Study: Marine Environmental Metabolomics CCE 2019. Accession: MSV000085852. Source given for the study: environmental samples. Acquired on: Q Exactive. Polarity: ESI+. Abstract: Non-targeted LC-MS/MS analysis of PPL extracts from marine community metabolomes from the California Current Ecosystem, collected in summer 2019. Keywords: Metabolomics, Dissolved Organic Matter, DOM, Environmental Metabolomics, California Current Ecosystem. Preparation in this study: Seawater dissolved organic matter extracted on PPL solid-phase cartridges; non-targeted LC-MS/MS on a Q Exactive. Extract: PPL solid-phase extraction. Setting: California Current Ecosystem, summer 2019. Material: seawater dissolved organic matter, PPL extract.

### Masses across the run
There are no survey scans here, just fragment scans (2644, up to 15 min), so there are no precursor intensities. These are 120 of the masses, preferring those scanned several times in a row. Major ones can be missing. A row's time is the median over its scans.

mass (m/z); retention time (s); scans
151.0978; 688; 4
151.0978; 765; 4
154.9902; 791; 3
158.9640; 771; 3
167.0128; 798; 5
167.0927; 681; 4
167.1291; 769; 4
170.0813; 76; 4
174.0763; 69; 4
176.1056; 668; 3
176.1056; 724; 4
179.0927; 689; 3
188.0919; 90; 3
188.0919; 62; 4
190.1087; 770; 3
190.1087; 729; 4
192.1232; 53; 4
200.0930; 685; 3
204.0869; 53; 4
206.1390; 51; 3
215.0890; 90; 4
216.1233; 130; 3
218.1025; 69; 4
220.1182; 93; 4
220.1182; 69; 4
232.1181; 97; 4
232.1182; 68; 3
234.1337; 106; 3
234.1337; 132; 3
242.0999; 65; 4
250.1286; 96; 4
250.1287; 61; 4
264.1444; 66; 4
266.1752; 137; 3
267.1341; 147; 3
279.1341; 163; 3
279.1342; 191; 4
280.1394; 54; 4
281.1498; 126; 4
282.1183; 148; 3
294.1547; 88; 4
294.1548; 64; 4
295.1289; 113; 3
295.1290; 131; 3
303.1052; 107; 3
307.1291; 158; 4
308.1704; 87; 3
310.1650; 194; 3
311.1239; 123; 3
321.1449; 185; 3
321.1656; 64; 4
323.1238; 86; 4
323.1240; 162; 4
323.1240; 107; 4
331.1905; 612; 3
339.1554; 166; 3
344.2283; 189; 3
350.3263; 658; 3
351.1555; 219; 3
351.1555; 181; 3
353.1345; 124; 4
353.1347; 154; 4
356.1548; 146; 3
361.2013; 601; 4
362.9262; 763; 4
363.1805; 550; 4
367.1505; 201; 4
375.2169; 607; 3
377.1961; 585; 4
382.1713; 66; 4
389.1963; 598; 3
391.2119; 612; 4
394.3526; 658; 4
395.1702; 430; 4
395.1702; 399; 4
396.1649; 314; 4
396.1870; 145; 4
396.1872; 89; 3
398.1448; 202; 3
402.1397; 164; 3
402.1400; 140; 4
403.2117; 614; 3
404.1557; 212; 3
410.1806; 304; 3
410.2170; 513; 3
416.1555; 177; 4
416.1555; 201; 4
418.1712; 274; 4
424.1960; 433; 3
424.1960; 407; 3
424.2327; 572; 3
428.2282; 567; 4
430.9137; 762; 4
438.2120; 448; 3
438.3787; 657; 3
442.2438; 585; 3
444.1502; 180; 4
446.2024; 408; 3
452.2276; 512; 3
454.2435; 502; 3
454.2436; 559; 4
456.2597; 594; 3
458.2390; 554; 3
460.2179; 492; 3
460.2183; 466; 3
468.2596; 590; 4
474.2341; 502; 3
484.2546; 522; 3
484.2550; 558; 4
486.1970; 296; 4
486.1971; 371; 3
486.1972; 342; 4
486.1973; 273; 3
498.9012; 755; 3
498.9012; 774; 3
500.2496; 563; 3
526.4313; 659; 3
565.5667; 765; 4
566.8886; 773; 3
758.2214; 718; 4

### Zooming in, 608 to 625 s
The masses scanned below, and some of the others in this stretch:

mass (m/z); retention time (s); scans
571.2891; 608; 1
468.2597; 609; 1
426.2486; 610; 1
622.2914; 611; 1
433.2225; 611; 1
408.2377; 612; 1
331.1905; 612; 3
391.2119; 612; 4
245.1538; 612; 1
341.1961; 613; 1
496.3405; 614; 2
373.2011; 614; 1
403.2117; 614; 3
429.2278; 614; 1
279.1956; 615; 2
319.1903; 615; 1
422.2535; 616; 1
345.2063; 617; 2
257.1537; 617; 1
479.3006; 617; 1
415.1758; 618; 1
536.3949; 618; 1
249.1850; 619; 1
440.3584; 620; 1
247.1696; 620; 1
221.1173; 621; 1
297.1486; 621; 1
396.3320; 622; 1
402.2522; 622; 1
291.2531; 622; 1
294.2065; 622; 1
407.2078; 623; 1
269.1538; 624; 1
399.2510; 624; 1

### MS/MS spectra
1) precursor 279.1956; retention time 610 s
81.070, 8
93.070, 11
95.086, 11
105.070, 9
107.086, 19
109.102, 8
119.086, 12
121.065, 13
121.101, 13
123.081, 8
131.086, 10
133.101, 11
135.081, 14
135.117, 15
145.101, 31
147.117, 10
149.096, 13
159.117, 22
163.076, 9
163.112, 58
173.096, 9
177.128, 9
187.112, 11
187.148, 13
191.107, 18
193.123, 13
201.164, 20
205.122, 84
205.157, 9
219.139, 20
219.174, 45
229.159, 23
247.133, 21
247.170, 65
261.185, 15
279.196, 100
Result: Ion formula C17H27O3+; adduct and structure open.
Peaks:
- 279.196: precursor
- 261.185: C17H25O2+ loss of H2O
- 247.170: C16H23O2+ loss of CH4O
- 229.159: C16H21O+
- 219.174: C15H23O+ loss of C2H4O2
- 219.139: C14H19O2+ loss of C3H8O
- 205.122: C13H17O2+ loss of C4H10O
- 201.164: C15H21+ loss of C2H6O3
- 193.123: C12H17O2+ loss of C5H10O
- 191.107: C12H15O2+ loss of C5H12O
- 187.148: C14H19+ loss of C3H8O3
- 177.128: C12H17O+
- 163.112: C11H15O+
- 163.076: C10H11O2+
- 159.117: C12H15+
- 149.096: C10H13O+
- 147.117: C11H15+
- 145.101: C11H13+
- 135.117: C10H15+
- 135.081: C9H11O+
- 133.101: C10H13+
- 131.086: C10H11+
- 123.081: C8H11O+
- 121.101: C9H13+
- 121.065: C8H9O+
- 119.086: C9H11+
- 109.102: C8H13+
- 107.086: C8H11+
- 105.070: C8H9+
- 95.086: C7H11+
- 93.070: C7H9+
- 81.070: C6H9+

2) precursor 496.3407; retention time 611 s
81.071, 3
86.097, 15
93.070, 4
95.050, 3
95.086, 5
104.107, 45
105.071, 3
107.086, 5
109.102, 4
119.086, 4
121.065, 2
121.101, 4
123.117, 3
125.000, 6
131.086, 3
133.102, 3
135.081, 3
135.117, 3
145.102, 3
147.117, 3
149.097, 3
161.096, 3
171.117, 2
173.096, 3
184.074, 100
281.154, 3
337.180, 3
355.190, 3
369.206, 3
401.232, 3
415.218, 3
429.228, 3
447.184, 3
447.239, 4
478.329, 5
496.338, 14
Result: Level 3: LPC 16:0 | C24H50NO7P | [M+H]+.
Peaks:
- 496.338: precursor
- 184.074: C5H15NO4P+
- 125.000: C2H6O4P+
- 107.086: C8H11+
- 104.107: C5H14NO+
- 95.086: C7H11+
- 86.097: C5H12N+

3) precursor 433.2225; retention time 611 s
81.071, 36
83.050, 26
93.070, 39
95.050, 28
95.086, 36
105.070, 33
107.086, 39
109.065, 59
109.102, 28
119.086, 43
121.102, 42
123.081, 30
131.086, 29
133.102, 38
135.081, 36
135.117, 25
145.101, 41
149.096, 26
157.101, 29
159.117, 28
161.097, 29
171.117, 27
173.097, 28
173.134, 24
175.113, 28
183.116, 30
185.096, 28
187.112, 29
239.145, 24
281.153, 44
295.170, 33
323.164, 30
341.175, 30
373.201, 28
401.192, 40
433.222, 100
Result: Ion formula C24H33O7+; adduct and structure open.
Peaks:
- 433.222: precursor
- 373.201: C22H29O5+ loss of C2H4O2
- 341.175: C21H25O4+ loss of C3H8O3
- 295.170: C20H23O2+
- 281.153: C19H21O2+
- 239.145: C17H19O+
- 187.112: C13H15O+
- 185.096: C13H13O+
- 175.113: C12H15O+
- 173.134: C13H17+
- 173.097: C12H13O+
- 171.117: C13H15+
- 161.097: C11H13O+
- 159.117: C12H15+
- 157.101: C12H13+
- 149.096: C10H13O+
- 145.101: C11H13+
- 135.117: C10H15+
- 135.081: C9H11O+
- 133.102: C10H13+
- 131.086: C10H11+
- 123.081: C8H11O+
- 121.102: C9H13+
- 119.086: C9H11+
- 109.102: C8H13+
- 109.065: C7H9O+
- 107.086: C8H11+
- 105.070: C8H9+
- 95.086: C7H11+
- 95.050: C6H7O+
- 93.070: C7H9+
- 83.050: C5H7O+
- 81.071: C6H9+

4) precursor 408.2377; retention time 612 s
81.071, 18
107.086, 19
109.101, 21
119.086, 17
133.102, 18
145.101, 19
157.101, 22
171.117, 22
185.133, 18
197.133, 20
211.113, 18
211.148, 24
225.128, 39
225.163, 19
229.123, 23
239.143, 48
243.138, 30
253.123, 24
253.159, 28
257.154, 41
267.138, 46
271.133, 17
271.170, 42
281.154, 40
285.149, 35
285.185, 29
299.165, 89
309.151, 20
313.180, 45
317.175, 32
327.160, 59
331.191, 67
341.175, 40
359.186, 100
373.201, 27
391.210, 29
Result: C22H34NO6+; most likely C22H30O6 as [M+NH4]+. No structure assigned.
Peaks:
- 373.201: C22H29O5+ loss of H2O + NH3
- 359.186: C21H27O5+
- 341.175: C21H25O4+
- 331.191: C20H27O4+ loss of C2H7NO2
- 327.160: C20H23O4+
- 317.175: C19H25O4+ loss of C3H9NO2
- 313.180: C20H25O3+
- 309.151: C20H21O3+
- 299.165: C19H23O3+
- 285.185: C19H25O2+
- 281.154: C19H21O2+
- 271.170: C18H23O2+
- 257.154: C17H21O2+
- 243.138: C16H19O2+
- 229.123: C15H17O2+
- 211.148: C16H19+
- 211.113: C15H15O+
- 197.133: C15H17+
- 185.133: C14H17+
- 171.117: C13H15+
- 157.101: C12H13+
- 145.101: C11H13+
- 133.102: C10H13+
- 119.086: C9H11+
- 109.101: C8H13+
- 107.086: C8H11+
- 81.071: C6H9+

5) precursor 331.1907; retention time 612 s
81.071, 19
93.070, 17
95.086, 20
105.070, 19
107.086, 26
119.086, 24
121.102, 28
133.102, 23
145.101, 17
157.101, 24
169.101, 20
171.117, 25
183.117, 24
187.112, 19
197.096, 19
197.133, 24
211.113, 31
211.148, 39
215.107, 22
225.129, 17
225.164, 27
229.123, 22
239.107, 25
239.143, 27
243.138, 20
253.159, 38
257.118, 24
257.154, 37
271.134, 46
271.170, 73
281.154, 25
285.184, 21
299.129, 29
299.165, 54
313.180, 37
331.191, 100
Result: Ion formula C20H27O4+; adduct and structure open.
Peaks:
- 331.191: precursor
- 313.180: C20H25O3+ loss of H2O
- 299.165: C19H23O3+ loss of CH4O
- 281.154: C19H21O2+
- 271.170: C18H23O2+ loss of C2H4O2
- 271.134: C17H19O3+ loss of C3H8O
- 257.154: C17H21O2+ loss of C3H6O2
- 257.118: C16H17O3+ loss of C4H10O
- 253.159: C18H21O+ loss of C2H6O3
- 243.138: C16H19O2+ loss of C4H8O2
- 239.143: C17H19O+ loss of C3H8O3
- 229.123: C15H17O2+
- 225.164: C17H21+
- 225.129: C16H17O+
- 215.107: C14H15O2+
- 211.148: C16H19+
- 211.113: C15H15O+
- 197.133: C15H17+
- 197.096: C14H13O+
- 187.112: C13H15O+
- 183.117: C14H15+
- 171.117: C13H15+
- 169.101: C13H13+
- 157.101: C12H13+
- 145.101: C11H13+
- 133.102: C10H13+
- 121.102: C9H13+
- 119.086: C9H11+
- 107.086: C8H11+
- 105.070: C8H9+
- 95.086: C7H11+
- 93.070: C7H9+
- 81.071: C6H9+

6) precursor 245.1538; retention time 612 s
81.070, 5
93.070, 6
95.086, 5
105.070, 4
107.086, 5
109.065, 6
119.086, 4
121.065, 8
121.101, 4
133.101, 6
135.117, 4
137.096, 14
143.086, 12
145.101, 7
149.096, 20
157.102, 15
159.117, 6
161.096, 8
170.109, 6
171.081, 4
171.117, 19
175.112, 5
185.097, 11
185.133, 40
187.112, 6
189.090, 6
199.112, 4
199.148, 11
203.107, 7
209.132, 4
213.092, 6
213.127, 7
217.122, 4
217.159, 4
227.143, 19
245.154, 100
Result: Ion formula C16H21O2+; adduct and structure open.
Peaks:
- 245.154: precursor
- 227.143: C16H19O+ loss of H2O
- 217.159: C15H21O+ loss of CO
- 217.122: C14H17O2+ loss of C2H4
- 203.107: C13H15O2+ loss of C3H6
- 199.148: C15H19+ loss of CH2O2
- 199.112: C14H15O+ loss of C2H6O
- 187.112: C13H15O+ loss of C3H6O
- 185.133: C14H17+ loss of C2H4O2
- 185.097: C13H13O+ loss of C3H8O
- 175.112: C12H15O+ loss of C4H6O
- 171.117: C13H15+ loss of C3H6O2
- 171.081: C12H11O+ loss of C4H10O
- 170.109: C13H14+•
- 161.096: C11H13O+ loss of C5H8O
- 159.117: C12H15+ loss of C4H6O2
- 157.102: C12H13+ loss of C4H8O2
- 149.096: C10H13O+ loss of C6H8O
- 145.101: C11H13+
- 143.086: C11H11+
- 137.096: C9H13O+
- 135.117: C10H15+
- 133.101: C10H13+
- 121.101: C9H13+
- 121.065: C8H9O+
- 119.086: C9H11+
- 109.065: C7H9O+
- 107.086: C8H11+
- 105.070: C8H9+
- 95.086: C7H11+
- 93.070: C7H9+
- 81.070: C6H9+

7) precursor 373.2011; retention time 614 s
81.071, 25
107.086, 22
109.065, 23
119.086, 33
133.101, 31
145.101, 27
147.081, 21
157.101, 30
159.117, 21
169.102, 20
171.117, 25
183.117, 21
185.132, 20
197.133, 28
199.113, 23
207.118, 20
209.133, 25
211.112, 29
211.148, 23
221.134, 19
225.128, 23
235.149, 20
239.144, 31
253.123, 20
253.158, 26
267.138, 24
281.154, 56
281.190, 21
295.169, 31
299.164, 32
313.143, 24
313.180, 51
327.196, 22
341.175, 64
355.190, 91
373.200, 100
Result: Elutes with scan 4, and together they fit one molecule, C22H30O6, as [M+NH4]+ there and [M+H-H2O]+ here. So this ion is probably C22H29O5+.
Peaks:
- 373.200: precursor
- 355.190: C22H27O4+ loss of H2O
- 341.175: C21H25O4+ loss of CH4O
- 327.196: C21H27O3+ loss of CH2O2
- 313.180: C20H25O3+ loss of C2H4O2
- 299.164: C19H23O3+ loss of C3H6O2
- 295.169: C20H23O2+ loss of C2H6O3
- 281.154: C19H21O2+ loss of C3H8O3
- 267.138: C18H19O2+
- 253.123: C17H17O2+
- 239.144: C17H19O+
- 235.149: C18H19+
- 225.128: C16H17O+
- 221.134: C17H17+
- 211.112: C15H15O+
- 209.133: C16H17+
- 207.118: C16H15+
- 199.113: C14H15O+
- 197.133: C15H17+
- 185.132: C14H17+
- 183.117: C14H15+
- 171.117: C13H15+
- 169.102: C13H13+
- 159.117: C12H15+
- 157.101: C12H13+
- 147.081: C10H11O+
- 145.101: C11H13+
- 133.101: C10H13+
- 119.086: C9H11+
- 109.065: C7H9O+
- 107.086: C8H11+
- 81.071: C6H9+

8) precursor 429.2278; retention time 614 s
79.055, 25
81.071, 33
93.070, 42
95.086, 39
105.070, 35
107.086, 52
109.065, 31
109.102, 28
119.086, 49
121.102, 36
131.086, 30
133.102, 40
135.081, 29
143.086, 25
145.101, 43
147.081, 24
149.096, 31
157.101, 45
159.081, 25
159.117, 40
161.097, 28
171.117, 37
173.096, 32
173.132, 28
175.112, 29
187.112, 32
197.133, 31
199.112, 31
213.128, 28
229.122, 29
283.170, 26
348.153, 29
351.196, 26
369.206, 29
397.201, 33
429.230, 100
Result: Ion formula C25H33O6+; adduct and structure open.
Peaks:
- 429.230: precursor
- 397.201: C24H29O5+ loss of CH4O
- 369.206: C23H29O4+ loss of C2H4O2
- 351.196: C23H27O3+ loss of C2H6O3
- 283.170: C19H23O2+
- 213.128: C15H17O+
- 199.112: C14H15O+
- 197.133: C15H17+
- 187.112: C13H15O+
- 175.112: C12H15O+
- 173.096: C12H13O+
- 171.117: C13H15+
- 161.097: C11H13O+
- 159.117: C12H15+
- 159.081: C11H11O+
- 157.101: C12H13+
- 149.096: C10H13O+
- 147.081: C10H11O+
- 145.101: C11H13+
- 143.086: C11H11+
- 135.081: C9H11O+
- 133.102: C10H13+
- 131.086: C10H11+
- 121.102: C9H13+
- 119.086: C9H11+
- 109.102: C8H13+
- 109.065: C7H9O+
- 107.086: C8H11+
- 105.070: C8H9+
- 95.086: C7H11+
- 93.070: C7H9+
- 81.071: C6H9+
- 79.055: C6H7+

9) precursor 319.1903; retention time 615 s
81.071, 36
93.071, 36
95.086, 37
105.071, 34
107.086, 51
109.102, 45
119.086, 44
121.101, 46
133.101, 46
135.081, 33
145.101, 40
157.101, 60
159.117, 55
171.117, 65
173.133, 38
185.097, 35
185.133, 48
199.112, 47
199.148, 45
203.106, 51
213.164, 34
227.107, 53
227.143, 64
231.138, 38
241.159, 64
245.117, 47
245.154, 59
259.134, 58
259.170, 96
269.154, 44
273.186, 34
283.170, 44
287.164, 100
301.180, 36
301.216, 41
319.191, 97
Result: Ion formula C19H27O4+; adduct and structure open.
Peaks:
- 319.191: precursor
- 301.180: C19H25O3+ loss of H2O
- 287.164: C18H23O3+ loss of CH4O
- 283.170: C19H23O2+ loss of 2 H2O
- 273.186: C18H25O2+ loss of CH2O2
- 269.154: C18H21O2+
- 259.170: C17H23O2+ loss of C2H4O2
- 259.134: C16H19O3+ loss of C3H8O
- 245.154: C16H21O2+ loss of C3H6O2
- 241.159: C17H21O+ loss of C2H6O3
- 231.138: C15H19O2+ loss of C4H8O2
- 213.164: C16H21+
- 199.148: C15H19+
- 199.112: C14H15O+
- 185.133: C14H17+
- 185.097: C13H13O+
- 173.133: C13H17+
- 171.117: C13H15+
- 159.117: C12H15+
- 157.101: C12H13+
- 145.101: C11H13+
- 135.081: C9H11O+
- 133.101: C10H13+
- 121.101: C9H13+
- 119.086: C9H11+
- 109.102: C8H13+
- 107.086: C8H11+
- 105.071: C8H9+
- 95.086: C7H11+
- 93.071: C7H9+
- 81.071: C6H9+

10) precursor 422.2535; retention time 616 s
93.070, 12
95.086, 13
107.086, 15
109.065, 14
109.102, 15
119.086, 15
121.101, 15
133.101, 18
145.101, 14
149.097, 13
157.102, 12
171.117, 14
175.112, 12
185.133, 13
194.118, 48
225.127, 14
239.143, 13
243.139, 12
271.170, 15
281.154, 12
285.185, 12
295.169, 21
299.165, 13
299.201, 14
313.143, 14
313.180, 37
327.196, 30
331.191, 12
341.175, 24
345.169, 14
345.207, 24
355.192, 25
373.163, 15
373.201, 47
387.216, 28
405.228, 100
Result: Ion formula C23H36NO6+; adduct and structure open.
Peaks:
- 405.228: C23H33O6+ loss of NH3
- 373.201: C22H29O5+
- 355.192: C22H27O4+
- 345.207: C21H29O4+ loss of C2H7NO2
- 341.175: C21H25O4+
- 331.191: C20H27O4+ loss of C3H9NO2
- 327.196: C21H27O3+
- 313.180: C20H25O3+
- 299.201: C20H27O2+
- 295.169: C20H23O2+
- 285.185: C19H25O2+
- 271.170: C18H23O2+
- 243.139: C16H19O2+
- 194.118: C11H16NO2+
- 185.133: C14H17+
- 175.112: C12H15O+
- 171.117: C13H15+
- 157.102: C12H13+
- 149.097: C10H13O+
- 145.101: C11H13+
- 133.101: C10H13+
- 121.101: C9H13+
- 119.086: C9H11+
- 109.102: C8H13+
- 109.065: C7H9O+
- 107.086: C8H11+
- 95.086: C7H11+
- 93.070: C7H9+

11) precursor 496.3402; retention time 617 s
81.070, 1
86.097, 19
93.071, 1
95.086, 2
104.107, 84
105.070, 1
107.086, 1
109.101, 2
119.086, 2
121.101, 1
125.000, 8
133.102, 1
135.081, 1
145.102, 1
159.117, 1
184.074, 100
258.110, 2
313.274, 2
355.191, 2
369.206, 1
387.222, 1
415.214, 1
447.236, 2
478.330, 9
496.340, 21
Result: Level 3: LPC 16:0 | C24H50NO7P | [M+H]+.
Peaks:
- 496.340: precursor
- 478.330: C24H49NO6P+ loss of H2O
- 184.074: C5H15NO4P+
- 125.000: C2H6O4P+
- 104.107: C5H14NO+
- 86.097: C5H12N+

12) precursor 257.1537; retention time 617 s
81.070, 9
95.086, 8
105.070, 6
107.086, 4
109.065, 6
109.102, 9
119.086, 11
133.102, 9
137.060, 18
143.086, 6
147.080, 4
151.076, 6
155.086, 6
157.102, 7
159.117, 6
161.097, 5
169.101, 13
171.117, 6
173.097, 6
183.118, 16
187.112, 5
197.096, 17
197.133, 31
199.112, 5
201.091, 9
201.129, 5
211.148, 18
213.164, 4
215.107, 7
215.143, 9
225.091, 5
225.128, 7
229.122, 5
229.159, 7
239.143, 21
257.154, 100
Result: Ion formula C17H21O2+; adduct and structure open.
Peaks:
- 257.154: precursor
- 239.143: C17H19O+ loss of H2O
- 229.159: C16H21O+ loss of CO
- 229.122: C15H17O2+ loss of C2H4
- 225.128: C16H17O+ loss of CH4O
- 215.143: C15H19O+ loss of C2H2O
- 215.107: C14H15O2+ loss of C3H6
- 213.164: C16H21+ loss of CO2
- 211.148: C16H19+ loss of CH2O2
- 201.129: C14H17O+ loss of C3H4O
- 199.112: C14H15O+ loss of C3H6O
- 197.133: C15H17+ loss of C2H4O2
- 197.096: C14H13O+ loss of C3H8O
- 187.112: C13H15O+ loss of C4H6O
- 183.118: C14H15+ loss of C3H6O2
- 173.097: C12H13O+ loss of C5H8O
- 171.117: C13H15+ loss of C4H6O2
- 169.101: C13H13+ loss of C4H8O2
- 161.097: C11H13O+ loss of C6H8O
- 159.117: C12H15+ loss of C5H6O2
- 157.102: C12H13+
- 155.086: C12H11+
- 151.076: C9H11O2+
- 147.080: C10H11O+
- 143.086: C11H11+
- 137.060: C8H9O2+
- 133.102: C10H13+
- 119.086: C9H11+
- 109.102: C8H13+
- 109.065: C7H9O+
- 107.086: C8H11+
- 105.070: C8H9+
- 95.086: C7H11+
- 81.070: C6H9+

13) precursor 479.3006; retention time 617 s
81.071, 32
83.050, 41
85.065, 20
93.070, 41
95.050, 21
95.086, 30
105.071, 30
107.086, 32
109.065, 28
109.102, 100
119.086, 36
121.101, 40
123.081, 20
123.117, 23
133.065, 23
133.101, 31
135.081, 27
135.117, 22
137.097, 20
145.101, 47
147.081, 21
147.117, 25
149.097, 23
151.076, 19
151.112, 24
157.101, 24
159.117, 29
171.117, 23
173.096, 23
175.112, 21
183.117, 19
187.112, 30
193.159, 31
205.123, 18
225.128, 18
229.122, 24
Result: Ion formula C27H43O7+; adduct and structure open.
Peaks:
- 229.122: C15H17O2+
- 225.128: C16H17O+
- 205.123: C13H17O2+
- 193.159: C13H21O+
- 187.112: C13H15O+
- 183.117: C14H15+
- 175.112: C12H15O+
- 173.096: C12H13O+
- 171.117: C13H15+
- 159.117: C12H15+
- 157.101: C12H13+
- 151.112: C10H15O+
- 151.076: C9H11O2+
- 149.097: C10H13O+
- 147.117: C11H15+
- 147.081: C10H11O+
- 145.101: C11H13+
- 137.097: C9H13O+
- 135.117: C10H15+
- 135.081: C9H11O+
- 133.101: C10H13+
- 133.065: C9H9O+
- 123.117: C9H15+
- 123.081: C8H11O+
- 121.101: C9H13+
- 119.086: C9H11+
- 109.102: C8H13+
- 109.065: C7H9O+
- 107.086: C8H11+
- 105.071: C8H9+
- 95.086: C7H11+
- 95.050: C6H7O+
- 93.070: C7H9+
- 85.065: C5H9O+
- 83.050: C5H7O+
- 81.071: C6H9+

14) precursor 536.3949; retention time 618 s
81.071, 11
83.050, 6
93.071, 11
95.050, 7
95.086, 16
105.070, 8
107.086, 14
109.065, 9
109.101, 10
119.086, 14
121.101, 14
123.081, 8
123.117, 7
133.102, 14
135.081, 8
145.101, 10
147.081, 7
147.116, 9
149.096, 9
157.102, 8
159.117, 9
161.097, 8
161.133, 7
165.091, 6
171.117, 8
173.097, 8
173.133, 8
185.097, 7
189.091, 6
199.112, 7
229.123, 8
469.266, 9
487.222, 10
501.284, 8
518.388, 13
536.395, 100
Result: Ion formula C31H54NO6+; adduct and structure open.
Peaks:
- 536.395: precursor
- 518.388: C31H52NO5+ loss of H2O
- 229.123: C15H17O2+
- 199.112: C14H15O+
- 189.091: C12H13O2+
- 185.097: C13H13O+
- 173.133: C13H17+
- 173.097: C12H13O+
- 171.117: C13H15+
- 165.091: C10H13O2+
- 161.133: C12H17+
- 161.097: C11H13O+
- 159.117: C12H15+
- 157.102: C12H13+
- 149.096: C10H13O+
- 147.081: C10H11O+
- 145.101: C11H13+
- 135.081: C9H11O+
- 133.102: C10H13+
- 123.117: C9H15+
- 123.081: C8H11O+
- 121.101: C9H13+
- 119.086: C9H11+
- 109.101: C8H13+
- 109.065: C7H9O+
- 107.086: C8H11+
- 105.070: C8H9+
- 95.086: C7H11+
- 95.050: C6H7O+
- 93.071: C7H9+
- 83.050: C5H7O+
- 81.071: C6H9+

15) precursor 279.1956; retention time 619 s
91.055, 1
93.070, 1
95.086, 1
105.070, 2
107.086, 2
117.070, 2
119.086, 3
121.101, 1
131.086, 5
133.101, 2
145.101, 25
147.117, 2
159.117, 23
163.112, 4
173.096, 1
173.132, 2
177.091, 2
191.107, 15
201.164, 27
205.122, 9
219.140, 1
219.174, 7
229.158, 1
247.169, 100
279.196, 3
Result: Ion formula C17H27O3+; adduct and structure open.
Peaks:
- 279.196: precursor
- 247.169: C16H23O2+ loss of CH4O
- 205.122: C13H17O2+ loss of C4H10O
- 201.164: C15H21+ loss of C2H6O3
- 191.107: C12H15O2+ loss of C5H12O
- 159.117: C12H15+
- 145.101: C11H13+
- 131.086: C10H11+

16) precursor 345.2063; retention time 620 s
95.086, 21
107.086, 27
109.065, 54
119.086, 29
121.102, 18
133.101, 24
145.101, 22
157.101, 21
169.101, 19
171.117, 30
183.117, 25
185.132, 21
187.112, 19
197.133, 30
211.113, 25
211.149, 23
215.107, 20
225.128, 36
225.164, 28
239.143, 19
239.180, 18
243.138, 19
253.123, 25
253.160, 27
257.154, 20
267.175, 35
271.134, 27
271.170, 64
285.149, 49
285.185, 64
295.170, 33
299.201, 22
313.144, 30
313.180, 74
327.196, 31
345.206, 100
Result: Ion formula C21H29O4+; adduct and structure open.
Peaks:
- 345.206: precursor
- 327.196: C21H27O3+ loss of H2O
- 313.180: C20H25O3+ loss of CH4O
- 299.201: C20H27O2+ loss of CH2O2
- 295.170: C20H23O2+
- 285.185: C19H25O2+ loss of C2H4O2
- 285.149: C18H21O3+ loss of C3H8O
- 271.170: C18H23O2+ loss of C3H6O2
- 271.134: C17H19O3+ loss of C4H10O
- 267.175: C19H23O+ loss of C2H6O3
- 257.154: C17H21O2+ loss of C4H8O2
- 253.160: C18H21O+ loss of C3H8O3
- 243.138: C16H19O2+
- 239.180: C18H23+
- 225.164: C17H21+
- 225.128: C16H17O+
- 215.107: C14H15O2+
- 211.149: C16H19+
- 211.113: C15H15O+
- 197.133: C15H17+
- 187.112: C13H15O+
- 185.132: C14H17+
- 183.117: C14H15+
- 171.117: C13H15+
- 169.101: C13H13+
- 157.101: C12H13+
- 145.101: C11H13+
- 133.101: C10H13+
- 121.102: C9H13+
- 119.086: C9H11+
- 109.065: C7H9O+
- 107.086: C8H11+
- 95.086: C7H11+

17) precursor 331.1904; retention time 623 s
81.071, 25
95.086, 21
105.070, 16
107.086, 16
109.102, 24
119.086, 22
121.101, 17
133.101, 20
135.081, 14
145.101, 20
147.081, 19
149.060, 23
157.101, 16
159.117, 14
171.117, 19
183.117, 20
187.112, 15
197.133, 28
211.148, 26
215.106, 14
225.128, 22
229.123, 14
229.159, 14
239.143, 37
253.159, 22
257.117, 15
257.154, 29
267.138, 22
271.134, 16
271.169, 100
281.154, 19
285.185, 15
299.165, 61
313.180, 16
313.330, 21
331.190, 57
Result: Ion formula C20H27O4+; adduct and structure open.
Peaks:
- 331.190: precursor
- 313.180: C20H25O3+ loss of H2O
- 299.165: C19H23O3+ loss of CH4O
- 285.185: C19H25O2+ loss of CH2O2
- 281.154: C19H21O2+
- 271.169: C18H23O2+ loss of C2H4O2
- 271.134: C17H19O3+ loss of C3H8O
- 267.138: C18H19O2+
- 257.154: C17H21O2+ loss of C3H6O2
- 257.117: C16H17O3+ loss of C4H10O
- 253.159: C18H21O+ loss of C2H6O3
- 239.143: C17H19O+ loss of C3H8O3
- 229.159: C16H21O+
- 229.123: C15H17O2+
- 225.128: C16H17O+
- 211.148: C16H19+
- 197.133: C15H17+
- 187.112: C13H15O+
- 183.117: C14H15+
- 171.117: C13H15+
- 159.117: C12H15+
- 157.101: C12H13+
- 149.060: C9H9O2+
- 147.081: C10H11O+
- 145.101: C11H13+
- 135.081: C9H11O+
- 133.101: C10H13+
- 121.101: C9H13+
- 119.086: C9H11+
- 109.102: C8H13+
- 107.086: C8H11+
- 105.070: C8H9+
- 95.086: C7H11+
- 81.071: C6H9+

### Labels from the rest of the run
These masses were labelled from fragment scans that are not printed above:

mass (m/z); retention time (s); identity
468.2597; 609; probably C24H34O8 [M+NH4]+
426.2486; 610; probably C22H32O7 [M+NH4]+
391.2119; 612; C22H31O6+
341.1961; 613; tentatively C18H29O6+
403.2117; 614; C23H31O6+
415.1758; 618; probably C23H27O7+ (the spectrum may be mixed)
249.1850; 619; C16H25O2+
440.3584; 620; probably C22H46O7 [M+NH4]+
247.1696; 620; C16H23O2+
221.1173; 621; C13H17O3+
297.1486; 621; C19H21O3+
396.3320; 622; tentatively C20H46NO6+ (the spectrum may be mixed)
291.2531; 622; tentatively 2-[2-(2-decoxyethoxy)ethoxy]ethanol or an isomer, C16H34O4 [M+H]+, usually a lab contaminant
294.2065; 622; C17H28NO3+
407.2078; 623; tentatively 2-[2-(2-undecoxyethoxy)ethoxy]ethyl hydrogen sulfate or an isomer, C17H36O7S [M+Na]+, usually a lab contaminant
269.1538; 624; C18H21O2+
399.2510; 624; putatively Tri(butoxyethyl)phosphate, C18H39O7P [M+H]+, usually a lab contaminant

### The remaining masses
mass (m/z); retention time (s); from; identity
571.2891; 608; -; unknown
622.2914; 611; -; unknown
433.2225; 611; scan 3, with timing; probably [M+H-H2O]+ of the molecule that gives 468.2597 (C24H34O8)
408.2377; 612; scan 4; probably C22H30O6 [M+NH4]+
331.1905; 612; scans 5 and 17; C20H27O4+
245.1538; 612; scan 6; C16H21O2+
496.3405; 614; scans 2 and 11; LPC 16:0, C24H50NO7P [M+H]+
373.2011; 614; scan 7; C22H29O5+
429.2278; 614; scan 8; C25H33O6+
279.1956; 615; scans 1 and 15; C17H27O3+
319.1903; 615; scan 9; C19H27O4+
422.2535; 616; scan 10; C23H36NO6+
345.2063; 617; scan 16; C21H29O4+
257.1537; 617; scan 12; C17H21O2+
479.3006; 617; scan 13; C27H43O7+
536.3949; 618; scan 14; C31H54NO6+
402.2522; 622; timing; probably [M+NH4]+ of the molecule that gives 407.2078 (C17H36O7S), usually a lab contaminant

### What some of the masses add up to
- At 609 s, 2 masses probably come from one molecule, C24H34O8: 468.2597 [M+NH4]+ and 433.2225 [M+H-H2O]+.
- At 623 s, 2 masses probably come from one molecule, tentatively 2-[2-(2-undecoxyethoxy)ethoxy]ethyl hydrogen sulfate or an isomer (C17H36O7S), usually a lab contaminant: 407.2078 [M+Na]+ and 402.2522 [M+NH4]+.